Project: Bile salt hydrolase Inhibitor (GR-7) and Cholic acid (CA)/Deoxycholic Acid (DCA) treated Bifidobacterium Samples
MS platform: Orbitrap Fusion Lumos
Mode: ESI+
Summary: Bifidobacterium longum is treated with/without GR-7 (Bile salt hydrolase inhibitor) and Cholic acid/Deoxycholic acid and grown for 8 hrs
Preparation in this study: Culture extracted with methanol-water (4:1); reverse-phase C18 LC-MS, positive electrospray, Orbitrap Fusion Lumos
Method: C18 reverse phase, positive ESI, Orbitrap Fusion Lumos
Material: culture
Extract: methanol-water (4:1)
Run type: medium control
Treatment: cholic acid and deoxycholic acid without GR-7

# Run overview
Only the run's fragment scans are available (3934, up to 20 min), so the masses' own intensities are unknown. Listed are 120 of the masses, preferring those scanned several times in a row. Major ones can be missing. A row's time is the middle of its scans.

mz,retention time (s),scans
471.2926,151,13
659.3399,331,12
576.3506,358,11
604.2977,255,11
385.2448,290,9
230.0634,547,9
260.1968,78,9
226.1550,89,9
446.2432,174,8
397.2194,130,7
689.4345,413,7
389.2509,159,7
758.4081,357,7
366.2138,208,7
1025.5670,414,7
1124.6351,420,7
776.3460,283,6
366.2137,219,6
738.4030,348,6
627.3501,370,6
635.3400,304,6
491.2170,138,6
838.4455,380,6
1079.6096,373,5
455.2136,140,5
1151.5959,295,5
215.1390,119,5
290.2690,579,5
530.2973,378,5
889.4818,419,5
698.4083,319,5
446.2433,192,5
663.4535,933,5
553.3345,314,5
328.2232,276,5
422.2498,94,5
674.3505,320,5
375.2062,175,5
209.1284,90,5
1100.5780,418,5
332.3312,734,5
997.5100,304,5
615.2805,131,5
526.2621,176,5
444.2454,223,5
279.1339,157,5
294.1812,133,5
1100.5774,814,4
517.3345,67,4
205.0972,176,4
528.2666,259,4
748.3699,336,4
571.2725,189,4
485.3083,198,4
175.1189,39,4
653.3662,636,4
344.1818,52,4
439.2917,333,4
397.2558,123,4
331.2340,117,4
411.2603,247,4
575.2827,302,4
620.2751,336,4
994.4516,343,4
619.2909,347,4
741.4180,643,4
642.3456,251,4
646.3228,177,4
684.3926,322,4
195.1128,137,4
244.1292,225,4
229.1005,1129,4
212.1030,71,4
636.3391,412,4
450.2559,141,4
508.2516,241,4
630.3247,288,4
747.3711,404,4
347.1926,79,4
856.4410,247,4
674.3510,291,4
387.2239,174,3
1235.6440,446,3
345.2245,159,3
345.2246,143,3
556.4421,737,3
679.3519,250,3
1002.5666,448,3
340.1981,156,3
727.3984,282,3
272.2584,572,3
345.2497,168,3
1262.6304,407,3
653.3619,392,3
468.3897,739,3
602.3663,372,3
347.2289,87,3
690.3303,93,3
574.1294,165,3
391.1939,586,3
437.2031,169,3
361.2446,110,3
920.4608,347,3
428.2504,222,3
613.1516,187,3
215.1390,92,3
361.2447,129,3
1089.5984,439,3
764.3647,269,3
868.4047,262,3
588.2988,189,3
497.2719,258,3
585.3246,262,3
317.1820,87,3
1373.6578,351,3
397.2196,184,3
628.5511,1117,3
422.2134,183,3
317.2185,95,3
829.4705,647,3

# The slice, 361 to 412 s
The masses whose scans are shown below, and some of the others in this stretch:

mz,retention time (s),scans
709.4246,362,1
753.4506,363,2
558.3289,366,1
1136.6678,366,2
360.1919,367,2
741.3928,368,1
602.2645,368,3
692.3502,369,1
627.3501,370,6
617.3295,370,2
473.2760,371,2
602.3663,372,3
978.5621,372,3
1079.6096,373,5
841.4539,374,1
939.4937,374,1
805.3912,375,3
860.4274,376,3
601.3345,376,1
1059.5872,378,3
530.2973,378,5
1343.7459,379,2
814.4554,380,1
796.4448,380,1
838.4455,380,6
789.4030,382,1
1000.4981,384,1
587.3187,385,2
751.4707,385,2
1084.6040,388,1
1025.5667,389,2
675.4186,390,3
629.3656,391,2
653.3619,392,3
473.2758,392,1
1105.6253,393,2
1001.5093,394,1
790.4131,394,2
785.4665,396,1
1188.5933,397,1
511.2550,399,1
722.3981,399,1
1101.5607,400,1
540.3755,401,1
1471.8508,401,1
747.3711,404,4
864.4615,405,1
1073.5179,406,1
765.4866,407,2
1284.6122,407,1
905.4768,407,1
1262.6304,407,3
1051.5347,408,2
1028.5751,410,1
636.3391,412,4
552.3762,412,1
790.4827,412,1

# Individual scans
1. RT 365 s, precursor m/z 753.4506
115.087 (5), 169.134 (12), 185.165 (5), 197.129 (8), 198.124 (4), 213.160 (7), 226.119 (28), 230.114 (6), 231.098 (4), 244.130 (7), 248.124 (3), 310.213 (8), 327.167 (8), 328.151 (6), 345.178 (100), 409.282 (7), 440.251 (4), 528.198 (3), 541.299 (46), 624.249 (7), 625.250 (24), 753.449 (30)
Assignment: C35H61N8O10+; most likely C35H60N8O10 as [M+H]+. No structure assigned. Estimated probability 0.78.
Peak assignments: 115.087 = C5H11N2O+; 169.134 = C9H17N2O+; 185.165 = C10H21N2O+; 197.129 = C10H17N2O2+; 213.160 = C11H21N2O2+; 226.119 = C10H16N3O3+; 310.213 = C16H28N3O3+; 753.449 = precursor
Possible structures for C35H60N8O10 [M+H]+ (probability): CC(C)CC(NC(=O)C(N)C(C)C)C(=O)N1CCCC1C(=O)NC(C(=O)N1CCCC1C(=O)NC(CCC(N)=O)C(=O)NC(C(=O)O)C(C)O)C(C)C (in silico): 6%; CCC(C)C(NC(=O)C(N)C(C)C)C(=O)N1CCCC1C(=O)NC(C(=O)N1CCCC1C(=O)NC(CCC(N)=O)C(=O)NC(C(=O)O)C(C)O)C(C)C (in silico): 4%; other: 90%

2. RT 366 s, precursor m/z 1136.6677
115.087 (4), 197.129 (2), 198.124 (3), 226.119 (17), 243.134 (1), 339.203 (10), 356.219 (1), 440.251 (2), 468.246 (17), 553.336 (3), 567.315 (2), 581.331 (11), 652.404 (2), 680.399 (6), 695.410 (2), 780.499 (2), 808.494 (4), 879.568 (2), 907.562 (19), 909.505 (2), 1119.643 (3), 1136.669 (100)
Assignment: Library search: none. No confident formula. Losses from the precursor: NH3 to 1119.643. Fragments with one fitting formula: 115.087 C5H11N2O+.

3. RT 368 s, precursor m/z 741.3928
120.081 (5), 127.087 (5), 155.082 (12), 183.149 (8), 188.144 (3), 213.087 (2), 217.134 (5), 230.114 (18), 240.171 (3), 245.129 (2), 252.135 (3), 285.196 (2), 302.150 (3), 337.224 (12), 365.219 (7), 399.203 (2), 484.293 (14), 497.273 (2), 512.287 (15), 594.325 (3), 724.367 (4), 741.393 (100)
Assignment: Tentatively CCC(C)C(NC(=O)C1CCCN1C(=O)CNC(=O)C1CCCN1C(=O)C(N)Cc1ccccc1)C(=O)N1CCCC1C(=O)NC(CC(N)=O)C(=O)O or a related isomer (C36H52N8O9, [M+H]+). Estimated probability 0.51.
Peak assignments: 120.081 = C8H10N+; 127.087 = C6H11N2O+; 155.082 = C7H11N2O2+; 183.149 = C10H19N2O+; 188.144 = C13H18N+; 213.087 = C9H13N2O4+; 217.134 = C13H17N2O+; 240.171 = C12H22N3O2+; 245.129 = C14H17N2O2+; 252.135 = C12H18N3O3+; 285.196 = C18H25N2O+; 302.150 = C16H20N3O3+; 337.224 = C17H29N4O3+; 484.293 = C26H38N5O4+; 512.287 = C27H38N5O5+; 724.367 = C36H50N7O9+; 741.393 = precursor
Possible structures for C36H52N8O9 [M+H]+ (probability): CCC(C)C(NC(=O)C1CCCN1C(=O)CNC(=O)C1CCCN1C(=O)C(N)Cc1ccccc1)C(=O)N1CCCC1C(=O)NC(CC(N)=O)C(=O)O: 35%; CC(C)CC(NC(=O)C1CCCN1C(=O)CNC(=O)C1CCCN1C(=O)C(N)Cc1ccccc1)C(=O)N1CCCC1C(=O)NC(CC(N)=O)C(=O)O (in silico): 4%; other: 61%

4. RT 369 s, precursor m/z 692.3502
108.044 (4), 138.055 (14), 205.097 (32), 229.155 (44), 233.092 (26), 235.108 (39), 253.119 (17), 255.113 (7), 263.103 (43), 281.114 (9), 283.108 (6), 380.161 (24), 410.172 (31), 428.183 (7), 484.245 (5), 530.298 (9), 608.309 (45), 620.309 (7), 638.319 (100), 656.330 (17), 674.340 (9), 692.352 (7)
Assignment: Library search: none. No confident formula. Losses from the precursor: 2 H2O to 656.330, 3 H2O to 638.319. Fragments with one fitting formula: 138.055 C7H8NO2+.

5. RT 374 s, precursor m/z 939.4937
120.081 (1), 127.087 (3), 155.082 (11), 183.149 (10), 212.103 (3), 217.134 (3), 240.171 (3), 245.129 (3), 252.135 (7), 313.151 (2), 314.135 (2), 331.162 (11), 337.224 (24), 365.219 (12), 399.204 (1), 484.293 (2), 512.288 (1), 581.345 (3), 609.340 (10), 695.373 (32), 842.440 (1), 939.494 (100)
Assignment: C45H67N10O12+; most likely C45H66N10O12 as [M+H]+. No structure assigned. Estimated probability 0.90.
Peak assignments: 127.087 = C6H11N2O+; 155.082 = C7H11N2O2+; 183.149 = C10H19N2O+; 212.103 = C9H14N3O3+; 217.134 = C13H17N2O+; 240.171 = C12H22N3O2+; 245.129 = C14H17N2O2+; 252.135 = C12H18N3O3+; 337.224 = C17H29N4O3+; 512.288 = C28H34N9O+; 939.494 = precursor

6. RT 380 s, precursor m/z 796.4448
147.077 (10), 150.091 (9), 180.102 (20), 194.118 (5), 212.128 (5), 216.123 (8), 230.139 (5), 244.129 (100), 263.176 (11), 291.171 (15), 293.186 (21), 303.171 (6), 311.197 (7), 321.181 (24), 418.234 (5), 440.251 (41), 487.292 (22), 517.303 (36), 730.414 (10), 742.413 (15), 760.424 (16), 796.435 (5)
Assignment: Best ion formula, uncertain: C37H62N7O12+. This ion alone may not settle the call. Estimated probability 0.68.
Peak assignments: 147.077 = C5H11N2O3+; 150.091 = C9H12NO+; 180.102 = C10H14NO2+; 194.118 = C11H16NO2+; 212.128 = C11H18NO3+; 230.139 = C11H20NO4+; 244.129 = C10H18N3O4+; 263.176 = C15H23N2O2+; 291.171 = C16H23N2O3+; 293.186 = C16H25N2O3+; 303.171 = C17H23N2O3+; 440.251 = C20H34N5O6+; 487.292 = C26H39N4O5+; 517.303 = C27H41N4O6+; 730.414 = C36H56N7O9+; 742.413 = C37H56N7O9+; 760.424 = C37H58N7O10+

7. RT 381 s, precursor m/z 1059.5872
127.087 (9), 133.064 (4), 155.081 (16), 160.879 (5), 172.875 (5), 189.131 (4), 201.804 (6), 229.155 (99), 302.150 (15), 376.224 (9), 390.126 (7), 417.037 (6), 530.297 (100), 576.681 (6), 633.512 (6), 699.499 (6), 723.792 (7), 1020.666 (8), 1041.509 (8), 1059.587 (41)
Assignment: Composition C54H79N10O12+; not identified further. Estimated probability 0.96.
Peak assignments: 127.087 = C6H11N2O+; 133.064 = C9H9O+; 155.081 = C7H11N2O2+; 229.155 = C11H21N2O3+; 302.150 = C16H20N3O3+; 1059.587 = precursor

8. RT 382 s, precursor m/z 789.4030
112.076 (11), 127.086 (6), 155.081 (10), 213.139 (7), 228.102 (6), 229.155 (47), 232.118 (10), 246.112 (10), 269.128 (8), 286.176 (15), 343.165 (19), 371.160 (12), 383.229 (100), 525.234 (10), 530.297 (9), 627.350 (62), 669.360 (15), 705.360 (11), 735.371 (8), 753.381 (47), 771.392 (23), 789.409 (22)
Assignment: C38H57N6O12+; most likely C38H56N6O12 as [M+H]+. No structure assigned. Estimated probability 0.90.
Peak assignments: 112.076 = C6H10NO+; 127.086 = C6H11N2O+; 155.081 = C7H11N2O2+; 213.139 = C14H17N2+; 228.102 = C14H14NO2+; 229.155 = C11H21N2O3+; 232.118 = C10H18NO5+; 246.112 = C14H16NO3+; 269.128 = C16H17N2O2+; 286.176 = C13H24N3O4+; 343.165 = C19H23N2O4+; 371.160 = C20H23N2O5+; 383.229 = C18H31N4O5+; 530.297 = C27H40N5O6+; 627.350 = C32H47N6O7+; 735.371 = C38H51N6O9+; 753.381 = C38H53N6O10+; 771.392 = C38H55N6O11+; 789.409 = precursor

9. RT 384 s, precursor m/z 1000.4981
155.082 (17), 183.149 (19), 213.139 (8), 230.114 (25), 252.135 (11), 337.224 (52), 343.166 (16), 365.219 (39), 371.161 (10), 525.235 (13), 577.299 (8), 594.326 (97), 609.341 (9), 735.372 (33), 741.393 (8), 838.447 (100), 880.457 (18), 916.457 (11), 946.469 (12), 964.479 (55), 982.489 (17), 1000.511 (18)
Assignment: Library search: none. No confident formula. Losses from the precursor: H2O to 982.489, C6H10O5 to 838.447. Fragments with one fitting formula: 155.082 C7H11N2O2+.

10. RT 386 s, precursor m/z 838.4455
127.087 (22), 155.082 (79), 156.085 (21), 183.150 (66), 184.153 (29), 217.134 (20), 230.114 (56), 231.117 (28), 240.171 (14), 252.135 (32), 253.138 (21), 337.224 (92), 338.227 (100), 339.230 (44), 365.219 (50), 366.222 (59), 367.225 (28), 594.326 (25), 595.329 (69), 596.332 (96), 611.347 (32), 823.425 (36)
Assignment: Tentatively CCC(C)C(NC(=O)C1CCCN1C(=O)CNC(=O)C1CCCN1C(=O)C(Cc1ccccc1)NC(=O)C1CCCN1)C(=O)N1CCCC1C(=O)NC(CC(N)=O)C(=O)O or a related isomer (C41H59N9O10, [M+H]+). Estimated probability 0.51.
Peak assignments: 127.087 = C6H11N2O+; 155.082 = C7H11N2O2+; 183.150 = C10H19N2O+; 217.134 = C13H17N2O+; 231.117 = C18H15+; 240.171 = C12H22N3O2+; 252.135 = C12H18N3O3+; 337.224 = C17H29N4O3+; 365.219 = C19H25N8+
Possible structures for C41H59N9O10 [M+H]+ (probability): CCC(C)C(NC(=O)C1CCCN1C(=O)CNC(=O)C1CCCN1C(=O)C(Cc1ccccc1)NC(=O)C1CCCN1)C(=O)N1CCCC1C(=O)NC(CC(N)=O)C(=O)O: 11%; other: 89%

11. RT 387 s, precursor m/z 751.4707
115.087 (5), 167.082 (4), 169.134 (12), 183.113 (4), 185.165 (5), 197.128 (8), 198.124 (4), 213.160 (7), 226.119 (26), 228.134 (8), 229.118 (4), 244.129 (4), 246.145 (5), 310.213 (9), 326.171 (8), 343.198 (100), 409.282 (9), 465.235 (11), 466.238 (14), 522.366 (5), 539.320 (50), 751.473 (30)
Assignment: C36H63N8O9+; most likely C36H62N8O9 as [M+H]+. No structure assigned. Estimated probability 0.80.
Peak assignments: 115.087 = C5H11N2O+; 169.134 = C9H17N2O+; 185.165 = C10H21N2O+; 197.128 = C10H17N2O2+; 213.160 = C11H21N2O2+; 226.119 = C10H16N3O3+; 228.134 = C10H18N3O3+; 310.213 = C16H28N3O3+; 465.235 = C22H33N4O7+; 466.238 = C17H34N6O9+•; 751.473 = precursor

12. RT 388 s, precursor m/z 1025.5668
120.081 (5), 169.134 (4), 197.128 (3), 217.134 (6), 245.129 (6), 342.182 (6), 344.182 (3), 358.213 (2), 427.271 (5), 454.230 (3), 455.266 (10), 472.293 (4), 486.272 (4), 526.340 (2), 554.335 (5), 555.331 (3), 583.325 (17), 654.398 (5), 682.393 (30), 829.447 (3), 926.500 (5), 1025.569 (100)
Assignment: Best ion formula, uncertain: C50H77N10O13+. Estimated probability 0.51.
Peak assignments: 120.081 = C8H10N+; 169.134 = C9H17N2O+; 197.128 = C10H17N2O2+; 217.134 = C13H17N2O+; 245.129 = C14H17N2O2+; 342.182 = C19H24N3O3+; 358.213 = C20H28N3O3+; 427.271 = C24H35N4O3+; 1025.569 = precursor

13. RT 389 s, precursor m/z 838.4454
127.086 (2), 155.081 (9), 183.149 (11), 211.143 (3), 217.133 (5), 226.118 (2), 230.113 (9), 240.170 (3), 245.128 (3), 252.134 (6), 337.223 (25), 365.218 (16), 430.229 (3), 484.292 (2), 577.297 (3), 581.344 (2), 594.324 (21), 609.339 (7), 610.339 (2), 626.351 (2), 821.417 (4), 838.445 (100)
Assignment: Tentatively CCC(C)C(NC(=O)C1CCCN1C(=O)CNC(=O)C1CCCN1C(=O)C(Cc1ccccc1)NC(=O)C1CCCN1)C(=O)N1CCCC1C(=O)NC(CC(N)=O)C(=O)O or a related isomer (C41H59N9O10, [M+H]+). Estimated probability 0.50.
Peak assignments: 127.086 = C6H11N2O+; 155.081 = C7H11N2O2+; 183.149 = C10H19N2O+; 211.143 = C11H19N2O2+; 217.133 = C13H17N2O+; 226.118 = C10H16N3O3+; 230.113 = C9H16N3O4+; 240.170 = C12H22N3O2+; 245.128 = C14H17N2O2+; 252.134 = C12H18N3O3+; 337.223 = C17H29N4O3+; 365.218 = C18H29N4O4+; 577.297 = C27H41N6O8+; 594.324 = C27H44N7O8+; 626.351 = C28H48N7O9+; 821.417 = C41H57N8O10+; 838.445 = precursor
Possible structures for C41H59N9O10 [M+H]+ (probability): CCC(C)C(NC(=O)C1CCCN1C(=O)CNC(=O)C1CCCN1C(=O)C(Cc1ccccc1)NC(=O)C1CCCN1)C(=O)N1CCCC1C(=O)NC(CC(N)=O)C(=O)O: 46%; CC(C)CC(NC(=O)C1CCCN1C(=O)CNC(=O)C1CCCN1C(=O)C(Cc1ccccc1)NC(=O)C1CCCN1)C(=O)N1CCCC1C(=O)NC(CC(N)=O)C(=O)O (in silico): 5%; other: 49%

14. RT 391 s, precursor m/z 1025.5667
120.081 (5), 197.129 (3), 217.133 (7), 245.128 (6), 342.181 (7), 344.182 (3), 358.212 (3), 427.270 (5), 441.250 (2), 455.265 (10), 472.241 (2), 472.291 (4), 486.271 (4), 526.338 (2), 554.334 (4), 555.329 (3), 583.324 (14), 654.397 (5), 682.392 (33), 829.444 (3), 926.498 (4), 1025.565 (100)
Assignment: Best ion formula, uncertain: C50H77N10O13+. Estimated probability 0.51.
Peak assignments: 120.081 = C8H10N+; 197.129 = C10H17N2O2+; 217.133 = C13H17N2O+; 245.128 = C14H17N2O2+; 342.181 = C19H24N3O3+; 358.212 = C20H28N3O3+; 427.270 = C24H35N4O3+; 829.444 = C40H61N8O11+; 926.498 = C45H68N9O12+; 1025.565 = precursor

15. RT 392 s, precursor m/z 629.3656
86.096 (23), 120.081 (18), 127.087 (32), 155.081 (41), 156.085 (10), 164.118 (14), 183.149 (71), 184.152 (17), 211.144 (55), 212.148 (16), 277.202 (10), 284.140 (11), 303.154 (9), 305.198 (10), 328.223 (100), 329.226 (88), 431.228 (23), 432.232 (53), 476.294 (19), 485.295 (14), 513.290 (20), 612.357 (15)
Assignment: Tentatively CCC(C)C(NC(=O)C1CCCN1C(=O)C(Cc1ccccc1)NC(=O)C1CCCN1C(=O)CN)C(=O)NC(C(=O)O)C(C)C or a related isomer (C32H48N6O7, [M+H]+). Estimated probability 0.51.
Peak assignments: 86.096 = C5H12N+; 120.081 = C8H10N+; 127.087 = C6H11N2O+; 155.081 = C7H11N2O2+; 164.118 = C9H14N3+; 183.149 = C10H19N2O+; 211.144 = C11H19N2O2+; 277.202 = C15H25N4O+; 284.140 = C16H18N3O2+; 305.198 = C16H25N4O2+; 328.223 = C16H30N3O4+; 329.226 = C25H29+; 431.228 = C22H31N4O5+; 432.232 = C17H32N6O7+•; 476.294 = C20H40N6O7+•; 485.295 = C23H41N4O7+
Possible structures for C32H48N6O7 [M+H]+ (probability): CCC(C)C(NC(=O)C1CCCN1C(=O)C(Cc1ccccc1)NC(=O)C1CCCN1C(=O)CN)C(=O)NC(C(=O)O)C(C)C: 35%; CC(C)CC(NC(=O)C1CCCN1C(=O)C(Cc1ccccc1)NC(=O)C1CCCN1C(=O)CN)C(=O)NC(C(=O)O)C(C)C (in silico): 5%; other: 60%

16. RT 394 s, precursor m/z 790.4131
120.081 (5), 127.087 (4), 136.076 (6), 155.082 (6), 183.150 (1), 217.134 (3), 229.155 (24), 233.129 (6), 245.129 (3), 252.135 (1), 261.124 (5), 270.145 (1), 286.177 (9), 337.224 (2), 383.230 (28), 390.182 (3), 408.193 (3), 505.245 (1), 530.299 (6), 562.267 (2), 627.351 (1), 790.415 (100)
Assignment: Likely CCC(C)C(NC(=O)C1CCCN1C(=O)CNC(=O)C1CCCN1C(=O)C(Cc1ccccc1)NC(=O)C1CCCN1C(=O)C(N)Cc1ccc(O)cc1)C(=O)O or a close isomer (C41H55N7O9, [M+H]+). Estimated probability 0.72.
Peak assignments: 120.081 = C8H10N+; 127.087 = C6H11N2O+; 136.076 = C8H10NO+; 155.082 = C7H11N2O2+; 183.150 = C10H19N2O+; 217.134 = C13H17N2O+; 229.155 = C11H21N2O3+; 233.129 = C13H17N2O2+; 245.129 = C14H17N2O2+; 252.135 = C12H18N3O3+; 261.124 = C14H17N2O3+; 337.224 = C17H29N4O3+; 790.415 = precursor

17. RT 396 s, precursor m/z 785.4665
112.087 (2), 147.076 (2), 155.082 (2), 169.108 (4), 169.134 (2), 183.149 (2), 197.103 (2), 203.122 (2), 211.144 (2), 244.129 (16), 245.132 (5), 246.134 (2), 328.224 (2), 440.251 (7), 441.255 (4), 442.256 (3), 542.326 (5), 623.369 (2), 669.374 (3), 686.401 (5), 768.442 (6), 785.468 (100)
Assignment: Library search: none. No confident formula. Fragments with one fitting formula: 169.134 C9H17N2O+, 169.108 C7H13N4O+, 155.082 C7H11N2O2+, 147.076 C5H11N2O3+, 112.087 C5H10N3+.

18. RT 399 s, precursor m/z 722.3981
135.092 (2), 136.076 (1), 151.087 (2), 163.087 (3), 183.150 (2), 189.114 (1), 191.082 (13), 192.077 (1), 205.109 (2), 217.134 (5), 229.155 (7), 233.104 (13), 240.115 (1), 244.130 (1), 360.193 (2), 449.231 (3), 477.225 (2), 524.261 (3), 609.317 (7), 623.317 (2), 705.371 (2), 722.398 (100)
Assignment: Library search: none. No confident formula. Losses from the precursor: NH3 to 705.371. Fragments with one fitting formula: 151.087 C8H11N2O+, 136.076 C8H10NO+, 135.092 C8H11N2+.

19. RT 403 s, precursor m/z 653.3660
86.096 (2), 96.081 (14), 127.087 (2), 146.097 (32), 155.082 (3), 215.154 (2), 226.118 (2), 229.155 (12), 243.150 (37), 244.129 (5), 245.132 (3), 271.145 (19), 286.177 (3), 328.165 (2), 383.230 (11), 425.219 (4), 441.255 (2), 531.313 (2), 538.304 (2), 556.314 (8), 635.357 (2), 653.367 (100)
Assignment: Best ion formula, uncertain: C34H49N6O7+. This ion alone may not settle the call. Estimated probability 0.62.
Peak assignments: 86.096 = C5H12N+; 96.081 = C6H10N+; 127.087 = C6H11N2O+; 146.097 = C10H12N+; 155.082 = C7H11N2O2+; 215.154 = C14H19N2+; 226.118 = C10H16N3O3+; 229.155 = C11H21N2O3+; 243.150 = C15H19N2O+; 244.129 = C10H18N3O4+; 245.132 = C19H17+; 271.145 = C16H19N2O2+; 286.177 = C13H24N3O4+; 328.165 = C18H22N3O3+; 383.230 = C20H33NO6+•; 425.219 = C25H31NO5+•; 441.255 = C29H33N2O2+; 635.357 = C34H47N6O6+; 653.367 = precursor

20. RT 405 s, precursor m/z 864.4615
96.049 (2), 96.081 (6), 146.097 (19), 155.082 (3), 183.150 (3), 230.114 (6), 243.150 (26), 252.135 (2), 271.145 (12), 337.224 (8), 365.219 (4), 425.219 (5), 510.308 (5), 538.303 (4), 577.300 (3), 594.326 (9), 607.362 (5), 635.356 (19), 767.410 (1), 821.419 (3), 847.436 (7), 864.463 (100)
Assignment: Best ion formula, uncertain: C43H62N9O10+. Estimated probability 0.71.
Peak assignments: 96.081 = C6H10N+; 146.097 = C10H12N+; 155.082 = C7H11N2O2+; 183.150 = C10H19N2O+; 243.150 = C15H19N2O+; 252.135 = C12H18N3O3+; 271.145 = C16H19N2O2+; 337.224 = C17H29N4O3+; 365.219 = C19H25N8+; 577.300 = C31H45O10+; 821.419 = C41H57N8O10+; 847.436 = C43H59N8O10+; 864.463 = precursor

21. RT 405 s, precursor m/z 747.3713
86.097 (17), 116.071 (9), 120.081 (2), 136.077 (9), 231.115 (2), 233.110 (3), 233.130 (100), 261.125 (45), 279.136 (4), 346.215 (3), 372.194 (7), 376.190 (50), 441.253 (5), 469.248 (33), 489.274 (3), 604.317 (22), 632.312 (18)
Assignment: C39H51N6O9+; most likely C39H50N6O9 as [M+H]+. No structure assigned. Estimated probability 0.99. Likely class: Polypeptides.
Peak assignments: 86.097 = C5H12N+; 116.071 = C5H10NO2+; 136.077 = C8H10NO+; 261.125 = C17H15N3+•; 279.136 = C15H15N6+; 376.190 = C24H26NO3+; 441.253 = C29H33N2O2+; 469.248 = C30H33N2O3+; 604.317 = C38H42N3O4+
Possible structures for C39H50N6O9 [M+H]+ (probability): CC(C)CC(NC(=O)C(Cc1ccccc1)NC(=O)C1CCC(=O)N1)C(=O)N1CCCC1C(=O)NC(Cc1ccc(O)cc1)C(=O)N1CCCC1C(=O)O (in silico): 18%; other: 82%

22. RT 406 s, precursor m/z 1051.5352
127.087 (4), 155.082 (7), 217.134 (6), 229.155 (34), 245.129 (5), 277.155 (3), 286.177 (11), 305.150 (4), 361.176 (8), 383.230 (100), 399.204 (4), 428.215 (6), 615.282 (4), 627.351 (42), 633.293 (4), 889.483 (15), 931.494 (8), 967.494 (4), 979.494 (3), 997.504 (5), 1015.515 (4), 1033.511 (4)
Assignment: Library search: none. No confident formula. Losses from the precursor: C6H10O5 to 889.483. Fragments with one fitting formula: 155.082 C7H11N2O2+.

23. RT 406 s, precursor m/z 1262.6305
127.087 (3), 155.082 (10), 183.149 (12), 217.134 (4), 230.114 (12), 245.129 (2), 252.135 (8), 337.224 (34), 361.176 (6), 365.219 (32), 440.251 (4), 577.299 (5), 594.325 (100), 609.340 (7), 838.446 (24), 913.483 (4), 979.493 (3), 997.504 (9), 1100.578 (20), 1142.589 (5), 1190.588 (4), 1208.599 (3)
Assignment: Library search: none. No confident formula. Losses from the precursor: C6H10O5 to 1100.578. Fragments with one fitting formula: 155.082 C7H11N2O2+.

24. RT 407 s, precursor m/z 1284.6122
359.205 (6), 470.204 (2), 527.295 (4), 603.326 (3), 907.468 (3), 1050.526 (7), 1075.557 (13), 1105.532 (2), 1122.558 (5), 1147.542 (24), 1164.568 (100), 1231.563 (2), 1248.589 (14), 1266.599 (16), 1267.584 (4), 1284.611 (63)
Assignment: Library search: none. No confident formula. Losses from the precursor: H2O to 1266.599, 2 H2O to 1248.589.

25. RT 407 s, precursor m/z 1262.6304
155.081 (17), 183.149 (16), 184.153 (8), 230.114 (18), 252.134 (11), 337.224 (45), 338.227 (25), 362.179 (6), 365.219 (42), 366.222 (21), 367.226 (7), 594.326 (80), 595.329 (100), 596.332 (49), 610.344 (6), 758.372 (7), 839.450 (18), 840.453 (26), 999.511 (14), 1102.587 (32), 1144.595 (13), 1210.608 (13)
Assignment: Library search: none. No confident formula. Fragments with one fitting formula: 155.081 C7H11N2O2+.

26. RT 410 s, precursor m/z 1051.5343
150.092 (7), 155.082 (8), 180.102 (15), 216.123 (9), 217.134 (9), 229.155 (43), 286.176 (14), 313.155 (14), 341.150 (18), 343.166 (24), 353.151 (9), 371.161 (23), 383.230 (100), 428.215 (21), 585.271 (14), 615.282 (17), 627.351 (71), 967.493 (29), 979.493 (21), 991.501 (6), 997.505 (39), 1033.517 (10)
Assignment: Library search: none. No confident formula. Fragments with one fitting formula: 155.082 C7H11N2O2+, 150.092 C9H12NO+.

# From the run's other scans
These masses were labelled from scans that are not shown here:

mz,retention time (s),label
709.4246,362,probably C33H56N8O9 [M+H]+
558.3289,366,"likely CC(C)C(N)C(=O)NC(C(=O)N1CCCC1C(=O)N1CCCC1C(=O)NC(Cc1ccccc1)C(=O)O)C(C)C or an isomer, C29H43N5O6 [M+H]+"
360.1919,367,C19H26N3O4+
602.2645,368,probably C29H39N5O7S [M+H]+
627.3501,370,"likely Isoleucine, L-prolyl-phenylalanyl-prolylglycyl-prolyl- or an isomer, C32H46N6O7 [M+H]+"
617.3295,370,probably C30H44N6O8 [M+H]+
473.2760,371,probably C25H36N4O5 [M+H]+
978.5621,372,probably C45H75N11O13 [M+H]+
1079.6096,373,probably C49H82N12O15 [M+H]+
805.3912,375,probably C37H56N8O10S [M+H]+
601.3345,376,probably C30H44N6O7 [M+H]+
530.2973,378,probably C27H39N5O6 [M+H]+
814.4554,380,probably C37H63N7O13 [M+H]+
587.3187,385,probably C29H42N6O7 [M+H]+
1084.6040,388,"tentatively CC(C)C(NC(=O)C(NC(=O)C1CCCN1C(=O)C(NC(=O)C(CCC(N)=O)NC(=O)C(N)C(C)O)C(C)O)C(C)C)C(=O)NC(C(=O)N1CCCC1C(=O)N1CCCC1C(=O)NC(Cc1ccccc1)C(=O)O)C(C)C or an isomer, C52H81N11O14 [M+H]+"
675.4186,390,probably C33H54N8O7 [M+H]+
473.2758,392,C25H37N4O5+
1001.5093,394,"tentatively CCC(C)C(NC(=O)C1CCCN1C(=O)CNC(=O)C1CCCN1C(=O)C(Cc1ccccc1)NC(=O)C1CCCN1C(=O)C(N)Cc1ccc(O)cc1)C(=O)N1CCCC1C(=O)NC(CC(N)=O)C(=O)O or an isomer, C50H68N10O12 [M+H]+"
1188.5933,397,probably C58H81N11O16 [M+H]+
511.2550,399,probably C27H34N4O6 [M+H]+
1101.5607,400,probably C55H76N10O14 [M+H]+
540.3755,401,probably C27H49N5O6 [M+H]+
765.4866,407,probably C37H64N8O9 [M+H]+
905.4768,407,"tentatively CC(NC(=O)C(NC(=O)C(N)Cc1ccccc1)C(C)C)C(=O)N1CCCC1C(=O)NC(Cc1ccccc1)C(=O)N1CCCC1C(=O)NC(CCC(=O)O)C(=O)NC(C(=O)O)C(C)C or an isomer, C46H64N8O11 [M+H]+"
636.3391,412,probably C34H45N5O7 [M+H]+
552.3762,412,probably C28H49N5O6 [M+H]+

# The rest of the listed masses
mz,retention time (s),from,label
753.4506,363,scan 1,probably C35H60N8O10 [M+H]+
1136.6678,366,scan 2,unknown
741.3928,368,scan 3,"tentatively CCC(C)C(NC(=O)C1CCCN1C(=O)CNC(=O)C1CCCN1C(=O)C(N)Cc1ccccc1)C(=O)N1CCCC1C(=O)NC(CC(N)=O)C(=O)O or an isomer, C36H52N8O9 [M+H]+"
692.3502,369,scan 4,unknown
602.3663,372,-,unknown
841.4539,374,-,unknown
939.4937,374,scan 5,probably C45H66N10O12 [M+H]+
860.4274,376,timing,probably [M+Na]+ of the molecule that gives 838.4455 (C41H59N9O10)
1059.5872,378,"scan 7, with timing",probably [2M+H]+ of the molecule that gives 530.2973 (C27H39N5O6)
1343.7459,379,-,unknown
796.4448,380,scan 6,tentatively C37H62N7O12+
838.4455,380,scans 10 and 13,"tentatively CCC(C)C(NC(=O)C1CCCN1C(=O)CNC(=O)C1CCCN1C(=O)C(Cc1ccccc1)NC(=O)C1CCCN1)C(=O)N1CCCC1C(=O)NC(CC(N)=O)C(=O)O or an isomer, C41H59N9O10 [M+H]+"
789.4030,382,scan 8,probably C38H56N6O12 [M+H]+
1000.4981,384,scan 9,unknown
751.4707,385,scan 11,probably C36H62N8O9 [M+H]+
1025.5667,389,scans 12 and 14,tentatively C50H77N10O13+
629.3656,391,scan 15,"tentatively CCC(C)C(NC(=O)C1CCCN1C(=O)C(Cc1ccccc1)NC(=O)C1CCCN1C(=O)CN)C(=O)NC(C(=O)O)C(C)C or an isomer, C32H48N6O7 [M+H]+"
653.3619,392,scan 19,tentatively C34H49N6O7+
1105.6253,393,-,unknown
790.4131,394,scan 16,"likely CCC(C)C(NC(=O)C1CCCN1C(=O)CNC(=O)C1CCCN1C(=O)C(Cc1ccccc1)NC(=O)C1CCCN1C(=O)C(N)Cc1ccc(O)cc1)C(=O)O or an isomer, C41H55N7O9 [M+H]+"
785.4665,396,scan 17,unknown
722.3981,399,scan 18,unknown
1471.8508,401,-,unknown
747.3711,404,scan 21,probably C39H50N6O9 [M+H]+
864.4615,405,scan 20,tentatively C43H62N9O10+
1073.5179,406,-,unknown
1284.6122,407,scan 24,unknown
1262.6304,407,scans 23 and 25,unknown
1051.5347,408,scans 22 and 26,unknown
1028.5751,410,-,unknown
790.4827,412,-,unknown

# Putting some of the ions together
- At 378 s, 2 masses probably come from one molecule, C27H39N5O6: 530.2973 [M+H]+ and 1059.5872 [2M+H]+.
- At 380 s, 2 masses probably come from one molecule, tentatively CCC(C)C(NC(=O)C1CCCN1C(=O)CNC(=O)C1CCCN1C(=O)C(Cc1ccccc1)NC(=O)C1CCCN1)C(=O)N1CCCC1C(=O)NC(CC(N)=O)C(=O)O or an isomer (C41H59N9O10): 838.4455 [M+H]+ and 860.4274 [M+Na]+.